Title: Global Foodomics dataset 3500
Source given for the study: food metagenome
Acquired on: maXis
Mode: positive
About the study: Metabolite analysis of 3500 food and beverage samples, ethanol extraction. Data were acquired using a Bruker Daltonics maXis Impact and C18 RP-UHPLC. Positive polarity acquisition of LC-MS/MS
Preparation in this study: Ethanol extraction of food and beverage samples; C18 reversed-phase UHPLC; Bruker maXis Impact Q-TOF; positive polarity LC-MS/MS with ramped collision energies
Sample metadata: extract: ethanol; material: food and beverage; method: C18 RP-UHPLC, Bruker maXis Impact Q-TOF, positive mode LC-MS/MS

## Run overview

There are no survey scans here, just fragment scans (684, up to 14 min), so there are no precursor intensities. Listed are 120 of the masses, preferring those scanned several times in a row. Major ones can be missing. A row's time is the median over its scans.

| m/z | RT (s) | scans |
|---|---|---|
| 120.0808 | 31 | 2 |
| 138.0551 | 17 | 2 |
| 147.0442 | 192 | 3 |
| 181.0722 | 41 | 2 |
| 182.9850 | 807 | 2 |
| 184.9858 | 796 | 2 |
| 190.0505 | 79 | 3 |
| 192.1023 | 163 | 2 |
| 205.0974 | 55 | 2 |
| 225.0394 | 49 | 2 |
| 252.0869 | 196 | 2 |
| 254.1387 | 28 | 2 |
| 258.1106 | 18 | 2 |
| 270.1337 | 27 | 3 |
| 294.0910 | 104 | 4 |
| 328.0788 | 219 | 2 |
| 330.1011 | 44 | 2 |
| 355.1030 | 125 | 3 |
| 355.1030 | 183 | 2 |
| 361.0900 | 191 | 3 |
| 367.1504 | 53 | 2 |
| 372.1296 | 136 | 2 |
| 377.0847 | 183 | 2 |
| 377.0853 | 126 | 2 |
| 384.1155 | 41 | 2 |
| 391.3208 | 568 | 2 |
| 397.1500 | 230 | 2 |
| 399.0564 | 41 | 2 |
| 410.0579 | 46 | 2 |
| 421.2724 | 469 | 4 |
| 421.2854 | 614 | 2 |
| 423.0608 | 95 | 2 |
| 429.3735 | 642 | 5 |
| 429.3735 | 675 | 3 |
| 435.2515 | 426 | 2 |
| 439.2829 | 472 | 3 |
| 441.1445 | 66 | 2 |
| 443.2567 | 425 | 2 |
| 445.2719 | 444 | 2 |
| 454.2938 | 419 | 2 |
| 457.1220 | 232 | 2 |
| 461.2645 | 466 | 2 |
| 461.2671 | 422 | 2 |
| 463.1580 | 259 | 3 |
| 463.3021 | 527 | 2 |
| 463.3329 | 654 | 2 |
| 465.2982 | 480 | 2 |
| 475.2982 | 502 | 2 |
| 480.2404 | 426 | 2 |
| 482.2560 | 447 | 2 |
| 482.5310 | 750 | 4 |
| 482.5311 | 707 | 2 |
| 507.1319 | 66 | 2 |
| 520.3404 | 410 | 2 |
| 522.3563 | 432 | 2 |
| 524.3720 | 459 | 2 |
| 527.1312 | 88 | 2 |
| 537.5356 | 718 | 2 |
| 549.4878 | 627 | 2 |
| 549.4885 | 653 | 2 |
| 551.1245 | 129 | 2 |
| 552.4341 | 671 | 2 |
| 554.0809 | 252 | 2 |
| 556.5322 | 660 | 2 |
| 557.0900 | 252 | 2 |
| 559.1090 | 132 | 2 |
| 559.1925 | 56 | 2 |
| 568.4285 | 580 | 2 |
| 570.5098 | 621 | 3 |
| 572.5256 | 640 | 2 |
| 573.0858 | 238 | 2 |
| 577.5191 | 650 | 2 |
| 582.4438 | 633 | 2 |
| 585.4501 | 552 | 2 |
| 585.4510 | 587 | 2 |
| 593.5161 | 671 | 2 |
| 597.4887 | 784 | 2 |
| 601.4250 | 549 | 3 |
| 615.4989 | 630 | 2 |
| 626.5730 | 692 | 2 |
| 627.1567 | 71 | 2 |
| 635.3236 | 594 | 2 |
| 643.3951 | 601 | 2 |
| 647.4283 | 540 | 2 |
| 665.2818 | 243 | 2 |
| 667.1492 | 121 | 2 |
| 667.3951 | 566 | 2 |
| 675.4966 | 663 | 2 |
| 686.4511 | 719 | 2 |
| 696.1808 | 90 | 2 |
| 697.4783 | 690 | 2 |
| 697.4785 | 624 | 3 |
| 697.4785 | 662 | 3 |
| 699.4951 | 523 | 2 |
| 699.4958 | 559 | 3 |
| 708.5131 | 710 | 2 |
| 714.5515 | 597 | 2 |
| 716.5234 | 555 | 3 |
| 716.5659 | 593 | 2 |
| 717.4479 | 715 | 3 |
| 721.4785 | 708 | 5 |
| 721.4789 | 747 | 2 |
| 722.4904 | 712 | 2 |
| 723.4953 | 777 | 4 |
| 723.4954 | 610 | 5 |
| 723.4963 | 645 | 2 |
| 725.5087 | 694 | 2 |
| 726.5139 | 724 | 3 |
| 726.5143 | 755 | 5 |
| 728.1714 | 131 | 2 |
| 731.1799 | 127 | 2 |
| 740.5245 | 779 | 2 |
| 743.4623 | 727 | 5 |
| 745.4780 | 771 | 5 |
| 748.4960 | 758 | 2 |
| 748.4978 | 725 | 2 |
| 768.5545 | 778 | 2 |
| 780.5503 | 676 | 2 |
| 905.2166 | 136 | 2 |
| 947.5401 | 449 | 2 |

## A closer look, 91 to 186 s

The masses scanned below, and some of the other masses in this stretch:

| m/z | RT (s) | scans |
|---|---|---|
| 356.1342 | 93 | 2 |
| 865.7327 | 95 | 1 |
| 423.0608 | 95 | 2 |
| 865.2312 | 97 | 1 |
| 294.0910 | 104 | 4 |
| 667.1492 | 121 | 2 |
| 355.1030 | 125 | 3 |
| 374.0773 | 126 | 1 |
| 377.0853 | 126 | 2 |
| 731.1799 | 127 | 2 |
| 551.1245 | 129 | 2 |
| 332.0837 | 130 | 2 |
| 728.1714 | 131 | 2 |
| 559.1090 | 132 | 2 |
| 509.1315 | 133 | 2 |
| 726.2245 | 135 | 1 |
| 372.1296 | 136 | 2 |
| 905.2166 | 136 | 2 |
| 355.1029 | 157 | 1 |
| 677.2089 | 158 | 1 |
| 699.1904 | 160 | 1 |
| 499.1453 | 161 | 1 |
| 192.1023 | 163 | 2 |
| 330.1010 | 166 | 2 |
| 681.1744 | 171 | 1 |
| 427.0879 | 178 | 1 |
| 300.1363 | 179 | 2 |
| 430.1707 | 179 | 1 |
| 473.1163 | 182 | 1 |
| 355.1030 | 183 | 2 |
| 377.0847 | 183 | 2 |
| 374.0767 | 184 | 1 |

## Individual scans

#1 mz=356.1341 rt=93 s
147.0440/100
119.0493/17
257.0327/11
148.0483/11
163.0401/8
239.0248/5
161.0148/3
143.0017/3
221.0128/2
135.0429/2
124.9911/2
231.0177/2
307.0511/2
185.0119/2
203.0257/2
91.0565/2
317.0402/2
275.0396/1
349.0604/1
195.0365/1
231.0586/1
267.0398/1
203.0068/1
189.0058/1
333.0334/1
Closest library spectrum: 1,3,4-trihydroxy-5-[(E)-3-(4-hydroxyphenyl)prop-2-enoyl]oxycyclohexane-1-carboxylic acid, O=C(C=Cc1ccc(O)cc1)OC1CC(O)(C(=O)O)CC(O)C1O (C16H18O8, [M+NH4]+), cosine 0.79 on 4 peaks; too weak to name it.

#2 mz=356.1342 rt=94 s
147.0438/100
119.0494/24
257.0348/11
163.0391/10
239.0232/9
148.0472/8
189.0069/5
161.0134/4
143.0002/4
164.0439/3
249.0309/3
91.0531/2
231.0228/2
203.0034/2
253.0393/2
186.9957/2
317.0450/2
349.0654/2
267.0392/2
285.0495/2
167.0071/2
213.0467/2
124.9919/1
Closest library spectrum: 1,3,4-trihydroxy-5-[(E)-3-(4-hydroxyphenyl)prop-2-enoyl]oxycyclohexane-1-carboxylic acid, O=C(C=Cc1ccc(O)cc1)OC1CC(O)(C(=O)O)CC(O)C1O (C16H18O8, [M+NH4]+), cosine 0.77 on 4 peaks; too weak to name it.

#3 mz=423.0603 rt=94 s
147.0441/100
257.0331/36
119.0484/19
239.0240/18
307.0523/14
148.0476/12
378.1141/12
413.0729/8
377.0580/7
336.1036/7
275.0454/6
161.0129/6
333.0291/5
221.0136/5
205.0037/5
Ranked ion formulas (unconfirmed): C16H15N4O8S+ 0.12.

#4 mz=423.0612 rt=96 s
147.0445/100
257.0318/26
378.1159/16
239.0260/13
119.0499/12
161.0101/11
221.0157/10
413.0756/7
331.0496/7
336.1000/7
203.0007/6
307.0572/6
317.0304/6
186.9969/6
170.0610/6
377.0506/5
Ranked ion formulas (unconfirmed): C16H15N4O8S+ 0.59. The first would be C16H14N4O8S as [M+H]+. Under C16H15N4O8S+: assigned product ions: 307.0572 C13H11N2O7+, 239.0260 C4H7N4O8+, 221.0157 C4H5N4O7+, 203.0007 C7H7O5S+, 170.0610 C11H8NO+, 147.0445 C9H7O2+, 119.0499 C8H7O+.

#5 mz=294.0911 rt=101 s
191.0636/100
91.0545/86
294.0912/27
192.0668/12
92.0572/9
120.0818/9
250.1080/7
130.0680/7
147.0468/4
Likely formula C13H15N3O3S ([M+H]+, ion C13H16N3O3S+). Estimated probability 0.79. Class: Carboxylic acids and derivatives.
Assigned peaks: 91.0545 C7H7+ | 120.0818 C8H10N+ | 130.0680 C6H12NS+ | 147.0468 C6H11O2S+ | 191.0636 C10H11N2S+ | 294.0912 C13H16N3O3S+ precursor

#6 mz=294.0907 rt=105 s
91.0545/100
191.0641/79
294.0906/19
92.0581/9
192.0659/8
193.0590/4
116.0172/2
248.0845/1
Likely formula C13H15N3O3S ([M+H]+, ion C13H16N3O3S+). Estimated probability 0.79.
Assigned peaks: 91.0545 C7H7+ | 191.0641 C10H11N2S+ | 294.0906 C13H16N3O3S+ precursor

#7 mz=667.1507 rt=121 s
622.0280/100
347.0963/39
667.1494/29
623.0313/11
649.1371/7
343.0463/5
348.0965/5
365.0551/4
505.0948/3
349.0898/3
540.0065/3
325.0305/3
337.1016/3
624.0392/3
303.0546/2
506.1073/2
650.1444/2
Best ion formula, uncertain: C27H32NaO18+. Some main peaks are unassigned, so the spectrum may be mixed.

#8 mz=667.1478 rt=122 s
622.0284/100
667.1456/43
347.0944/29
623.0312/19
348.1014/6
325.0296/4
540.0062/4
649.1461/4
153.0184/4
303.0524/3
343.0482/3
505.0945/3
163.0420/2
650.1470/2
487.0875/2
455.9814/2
Best ion formula, uncertain: C27H32NaO18+. Some main peaks are unassigned, so the spectrum may be mixed.

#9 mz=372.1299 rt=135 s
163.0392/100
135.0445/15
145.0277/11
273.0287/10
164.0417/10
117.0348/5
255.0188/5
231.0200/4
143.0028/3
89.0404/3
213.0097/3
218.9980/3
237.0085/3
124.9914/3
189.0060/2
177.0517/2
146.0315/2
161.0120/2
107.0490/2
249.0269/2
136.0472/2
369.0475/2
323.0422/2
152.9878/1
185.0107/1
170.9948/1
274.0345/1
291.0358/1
[M+NH4]+ of C16H18O9; best candidate, uncertain: Chlorogenic Acid, O=C(C=Cc1ccc(O)c(O)c1)OC1CC(O)(C(=O)O)CC(O)C1O. This ion alone may not settle the call. Estimated probability 0.66.
Assigned peaks: 135.0445 C8H7O2+ | 145.0277 C9H5O2+ | 163.0392 C9H7O3+

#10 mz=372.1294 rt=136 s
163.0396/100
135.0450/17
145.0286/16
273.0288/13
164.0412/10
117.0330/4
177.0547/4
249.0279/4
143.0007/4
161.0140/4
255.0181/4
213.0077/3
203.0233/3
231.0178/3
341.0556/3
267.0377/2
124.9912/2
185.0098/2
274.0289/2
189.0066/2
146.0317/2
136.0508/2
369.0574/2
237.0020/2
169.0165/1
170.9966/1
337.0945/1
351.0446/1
[M+NH4]+ of C16H18O9; best candidate, uncertain: Chlorogenic Acid, O=C(C=Cc1ccc(O)c(O)c1)OC1CC(O)(C(=O)O)CC(O)C1O. This ion alone may not settle the call. Estimated probability 0.65.
Assigned peaks: 117.0330 C8H5O+ | 135.0450 C8H7O2+ | 145.0286 C9H5O2+ | 163.0396 C9H7O3+ | 177.0547 C10H9O3+

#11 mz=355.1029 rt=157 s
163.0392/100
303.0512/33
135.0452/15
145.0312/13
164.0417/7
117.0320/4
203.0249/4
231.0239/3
Tentatively Biflorin, Cc1cc(=O)c2c(O)c(C3OC(CO)C(O)C(O)C3O)c(O)cc2o1 or a related isomer (C16H18O9, [M+H]+). A better scan would help confirm this. Estimated probability 0.51.
Chance of each structure for C16H18O9 [M+H]+: Biflorin, Cc1cc(=O)c2c(O)c(C3OC(CO)C(O)C(O)C3O)c(O)cc2o1 (0.33) | Isobiflorin, Cc1cc(=O)c2c(O)cc(O)c(C3OC(CO)C(O)C(O)C3O)c2o1 (0.19) | something else (0.48)
Assigned peaks: 135.0452 C8H7O2+ | 163.0392 C9H7O3+ | 303.0512 C15H11O7+

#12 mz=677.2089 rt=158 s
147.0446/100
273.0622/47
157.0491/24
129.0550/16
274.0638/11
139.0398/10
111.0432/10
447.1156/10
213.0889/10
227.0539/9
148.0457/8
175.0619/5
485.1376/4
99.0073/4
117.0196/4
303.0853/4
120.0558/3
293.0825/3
Best ion formula, uncertain: C32H37O16+. This ion alone may not settle the call. Estimated probability 0.81.
Assigned peaks: 111.0432 C6H7O2+ | 129.0550 C6H9O3+ | 139.0398 C7H7O3+ | 147.0446 C9H7O2+ | 157.0491 C7H9O4+ | 447.1156 C18H23O13+

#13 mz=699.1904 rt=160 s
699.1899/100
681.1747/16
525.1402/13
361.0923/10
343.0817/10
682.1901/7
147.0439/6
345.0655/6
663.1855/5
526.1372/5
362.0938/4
Best ion formula, uncertain: C32H36NaO16+. Estimated probability 0.82.
Assigned peaks: 147.0439 C9H7O2+ | 343.0817 C18H15O7+ | 361.0923 C18H17O8+ | 525.1402 C27H25O11+ | 682.1901 C32H35NaO15+• | 699.1899 C32H36NaO16+ precursor

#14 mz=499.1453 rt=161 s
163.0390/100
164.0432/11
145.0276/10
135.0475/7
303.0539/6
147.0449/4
Best ion formula, uncertain: C22H27O13+. Estimated probability 0.74.
Assigned peaks: 163.0390 C9H7O3+

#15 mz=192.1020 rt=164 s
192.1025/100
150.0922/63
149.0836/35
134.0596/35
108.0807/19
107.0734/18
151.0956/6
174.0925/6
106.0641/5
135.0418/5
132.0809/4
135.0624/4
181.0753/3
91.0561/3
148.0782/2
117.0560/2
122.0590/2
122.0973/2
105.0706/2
The ion is C11H14NO2+. Estimated probability 1.00. Class: Pyridines and derivatives.
Assigned peaks: 107.0734 C7H9N+• | 108.0807 C7H10N+ | 132.0809 C9H10N+ | 134.0596 C8H8NO+ | 149.0836 C9H11NO+• | 150.0922 C9H12NO+ | 174.0925 C11H12NO+ | 192.1025 C11H14NO2+ precursor

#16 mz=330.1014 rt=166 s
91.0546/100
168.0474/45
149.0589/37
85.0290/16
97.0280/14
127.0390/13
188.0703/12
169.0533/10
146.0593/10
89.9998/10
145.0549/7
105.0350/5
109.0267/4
Tentatively Desulfobenzylglucosinolate, OCC1OC(SC(Cc2ccccc2)=NO)C(O)C(O)C1O or a related isomer (C14H19NO6S, [M+H]+). Estimated probability 0.50. Class: Organooxygen compounds.
Chance of each structure for C14H19NO6S [M+H]+: Desulfobenzylglucosinolate, OCC1OC(SC(Cc2ccccc2)=NO)C(O)C(O)C1O (0.31) | something else (0.69)
Assigned peaks: 85.0290 C4H5O2+ | 91.0546 C7H7+ | 97.0280 C5H5O2+ | 127.0390 C6H7O3+ | 146.0593 C9H8NO+ | 149.0589 C9H9O2+ | 168.0474 C8H10NOS+ | 188.0703 C11H10NO2+

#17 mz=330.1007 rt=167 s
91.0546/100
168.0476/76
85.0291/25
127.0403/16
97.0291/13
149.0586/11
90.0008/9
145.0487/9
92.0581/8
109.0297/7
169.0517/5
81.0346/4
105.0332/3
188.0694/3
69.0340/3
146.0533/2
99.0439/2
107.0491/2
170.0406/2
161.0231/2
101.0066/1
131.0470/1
Tentatively Desulfobenzylglucosinolate, OCC1OC(SC(Cc2ccccc2)=NO)C(O)C(O)C1O or a related isomer (C14H19NO6S, [M+H]+). Estimated probability 0.51. Class: Organooxygen compounds.
Chance of each structure for C14H19NO6S [M+H]+: Desulfobenzylglucosinolate, OCC1OC(SC(Cc2ccccc2)=NO)C(O)C(O)C1O (0.32) | something else (0.68)
Assigned peaks: 85.0291 C4H5O2+ | 90.0008 C2H4NOS+ | 91.0546 C7H7+ | 97.0291 C5H5O2+ | 168.0476 C8H10NOS+

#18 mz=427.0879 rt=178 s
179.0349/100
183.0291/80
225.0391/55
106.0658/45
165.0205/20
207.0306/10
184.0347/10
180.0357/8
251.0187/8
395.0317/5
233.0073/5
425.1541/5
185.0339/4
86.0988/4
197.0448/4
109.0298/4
Small ions: 106.0658 C7H8N+.

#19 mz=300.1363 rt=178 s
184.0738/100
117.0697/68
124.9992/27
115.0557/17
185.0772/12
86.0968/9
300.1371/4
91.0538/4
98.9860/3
Small ions: 117.0697 C9H9+, 86.0968 C5H12N+.

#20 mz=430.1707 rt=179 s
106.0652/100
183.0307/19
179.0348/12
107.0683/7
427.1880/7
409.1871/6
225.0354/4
Mass differences fit C12H20O10 to 106.0652. Small ions: 106.0652 C7H8N+.

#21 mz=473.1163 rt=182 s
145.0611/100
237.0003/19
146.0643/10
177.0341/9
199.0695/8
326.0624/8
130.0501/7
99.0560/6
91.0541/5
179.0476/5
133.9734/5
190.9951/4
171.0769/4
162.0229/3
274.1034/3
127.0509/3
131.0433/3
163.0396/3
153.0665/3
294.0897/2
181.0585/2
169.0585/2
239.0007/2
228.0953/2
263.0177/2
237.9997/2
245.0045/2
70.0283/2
Small ions: 145.0611 C5H9N2O3+, 130.0501 C5H8NO3+, 99.0560 C4H7N2O+, 91.0541 C7H7+.

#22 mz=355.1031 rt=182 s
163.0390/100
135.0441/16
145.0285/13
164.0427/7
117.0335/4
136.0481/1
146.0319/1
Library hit: Chlorogenic Acid; C16H18O9; [M+H]+; O=C(C=Cc1ccc(O)c(O)c1)OC1CC(O)(C(=O)O)CC(O)C1O. Alternative with the same formula: Cryptochlorogenic acid (O=C(C=Cc1ccc(O)c(O)c1)OC1C(O)CC(O)(C(=O)O)CC1O).
Assigned peaks: 117.0335 C8H5O+ | 135.0441 C8H7O2+ | 145.0285 C9H5O2+ | 163.0390 C9H7O3+

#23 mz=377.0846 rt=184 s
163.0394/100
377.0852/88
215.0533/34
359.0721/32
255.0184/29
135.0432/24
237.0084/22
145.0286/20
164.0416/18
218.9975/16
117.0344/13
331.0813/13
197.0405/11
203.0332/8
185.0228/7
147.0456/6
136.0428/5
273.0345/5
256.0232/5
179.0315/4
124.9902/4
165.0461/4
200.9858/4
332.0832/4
Appears at about the same time as scan 22, and together they fit one molecule, C16H18O9, as [M+H]+ there and [M+Na]+ here. Likely Chlorogenic Acid, O=C(C=Cc1ccc(O)c(O)c1)OC1CC(O)(C(=O)O)CC(O)C1O or a close isomer (C16H18O9, [M+Na]+). A better scan would help confirm this. Estimated probability 0.87.
Chance of each structure for C16H18O9 [M+Na]+: Chlorogenic Acid, O=C(C=Cc1ccc(O)c(O)c1)OC1CC(O)(C(=O)O)CC(O)C1O (0.37) | Cryptochlorogenic acid, O=C(C=Cc1ccc(O)c(O)c1)OC1C(O)CC(O)(C(=O)O)CC1O (0.13) | 1-Caffeoylquinic acid, O=C(C=Cc1ccc(O)c(O)c1)OC1(C(=O)O)CC(O)C(O)C(O)C1 (0.08) | O=COC1(O)CC(O)C(OC(=O)C=Cc2ccc(O)c(O)c2)C(O)C1 (0.04) | O=C(C=Cc1ccc(O)c(O)c1)OC1CC(O)C(O)CC1(O)C(=O)O (0.03) | something else (0.35)
Assigned peaks: 117.0344 C8H5O+ | 145.0286 C9H5O2+ | 163.0394 C9H7O3+ | 179.0315 C7H8NaO4+ | 203.0332 C11H7O4+ | 215.0533 C7H12NaO6+ | 377.0852 C16H18NaO9+ precursor

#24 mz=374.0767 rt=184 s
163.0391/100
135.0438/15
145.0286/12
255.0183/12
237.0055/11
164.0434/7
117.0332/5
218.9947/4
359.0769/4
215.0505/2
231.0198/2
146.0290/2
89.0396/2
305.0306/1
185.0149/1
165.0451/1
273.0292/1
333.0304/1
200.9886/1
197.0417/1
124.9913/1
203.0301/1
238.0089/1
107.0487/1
Unassigned.

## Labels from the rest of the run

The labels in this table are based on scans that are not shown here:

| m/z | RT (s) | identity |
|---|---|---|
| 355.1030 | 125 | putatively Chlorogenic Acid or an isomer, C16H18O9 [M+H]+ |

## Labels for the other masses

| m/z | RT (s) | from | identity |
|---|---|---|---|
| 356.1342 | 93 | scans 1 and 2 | unknown |
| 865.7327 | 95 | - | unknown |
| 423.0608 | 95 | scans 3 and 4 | unknown |
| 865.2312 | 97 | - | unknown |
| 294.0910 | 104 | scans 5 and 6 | probably C13H15N3O3S [M+H]+ |
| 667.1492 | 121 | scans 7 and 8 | tentatively C27H32NaO18+ (the spectrum may be mixed) |
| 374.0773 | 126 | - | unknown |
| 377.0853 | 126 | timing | probably [M+Na]+ of the molecule that gives 355.1030 (putatively Chlorogenic Acid or an isomer) |
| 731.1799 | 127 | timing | probably [2M+Na]+ of the molecule that gives 355.1030 (putatively Chlorogenic Acid or an isomer) |
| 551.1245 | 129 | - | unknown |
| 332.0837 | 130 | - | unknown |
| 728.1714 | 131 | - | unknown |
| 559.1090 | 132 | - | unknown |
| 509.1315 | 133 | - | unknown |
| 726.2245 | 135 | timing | probably [2M+NH4]+ of the molecule that gives 372.1296 (tentatively Chlorogenic Acid) |
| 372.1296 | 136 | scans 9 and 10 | tentatively Chlorogenic Acid, C16H18O9 [M+NH4]+ |
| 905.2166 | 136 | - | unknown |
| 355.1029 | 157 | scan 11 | tentatively Biflorin or an isomer, C16H18O9 [M+H]+ |
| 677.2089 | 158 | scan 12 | tentatively C32H37O16+ |
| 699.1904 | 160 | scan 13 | tentatively C32H36NaO16+ |
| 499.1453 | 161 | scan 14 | tentatively C22H27O13+ |
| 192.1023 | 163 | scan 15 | C11H14NO2+ |
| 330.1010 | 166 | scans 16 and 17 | tentatively Desulfobenzylglucosinolate or an isomer, C14H19NO6S [M+H]+ |
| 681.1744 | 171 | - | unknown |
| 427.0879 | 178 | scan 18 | unknown |
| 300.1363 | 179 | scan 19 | unknown |
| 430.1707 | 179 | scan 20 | unknown |
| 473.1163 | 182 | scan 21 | unknown |
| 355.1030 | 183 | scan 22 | putatively Chlorogenic Acid or an isomer, C16H18O9 [M+H]+ |
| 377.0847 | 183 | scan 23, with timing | probably [M+Na]+ of the molecule that gives 355.1030 (putatively Chlorogenic Acid or an isomer) |
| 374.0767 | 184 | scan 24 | unknown |

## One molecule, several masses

- At 125 s, 3 masses probably come from one molecule, putatively Chlorogenic Acid or an isomer (C16H18O9): 355.1030 [M+H]+, 377.0853 [M+Na]+ and 731.1799 [2M+Na]+.
- At 136 s, 2 masses probably come from one molecule, tentatively Chlorogenic Acid (C16H18O9): 372.1296 [M+NH4]+ and 726.2245 [2M+NH4]+.
- At 183 s, 2 masses probably come from one molecule, putatively Chlorogenic Acid or an isomer (C16H18O9): 355.1030 [M+H]+ and 377.0847 [M+Na]+.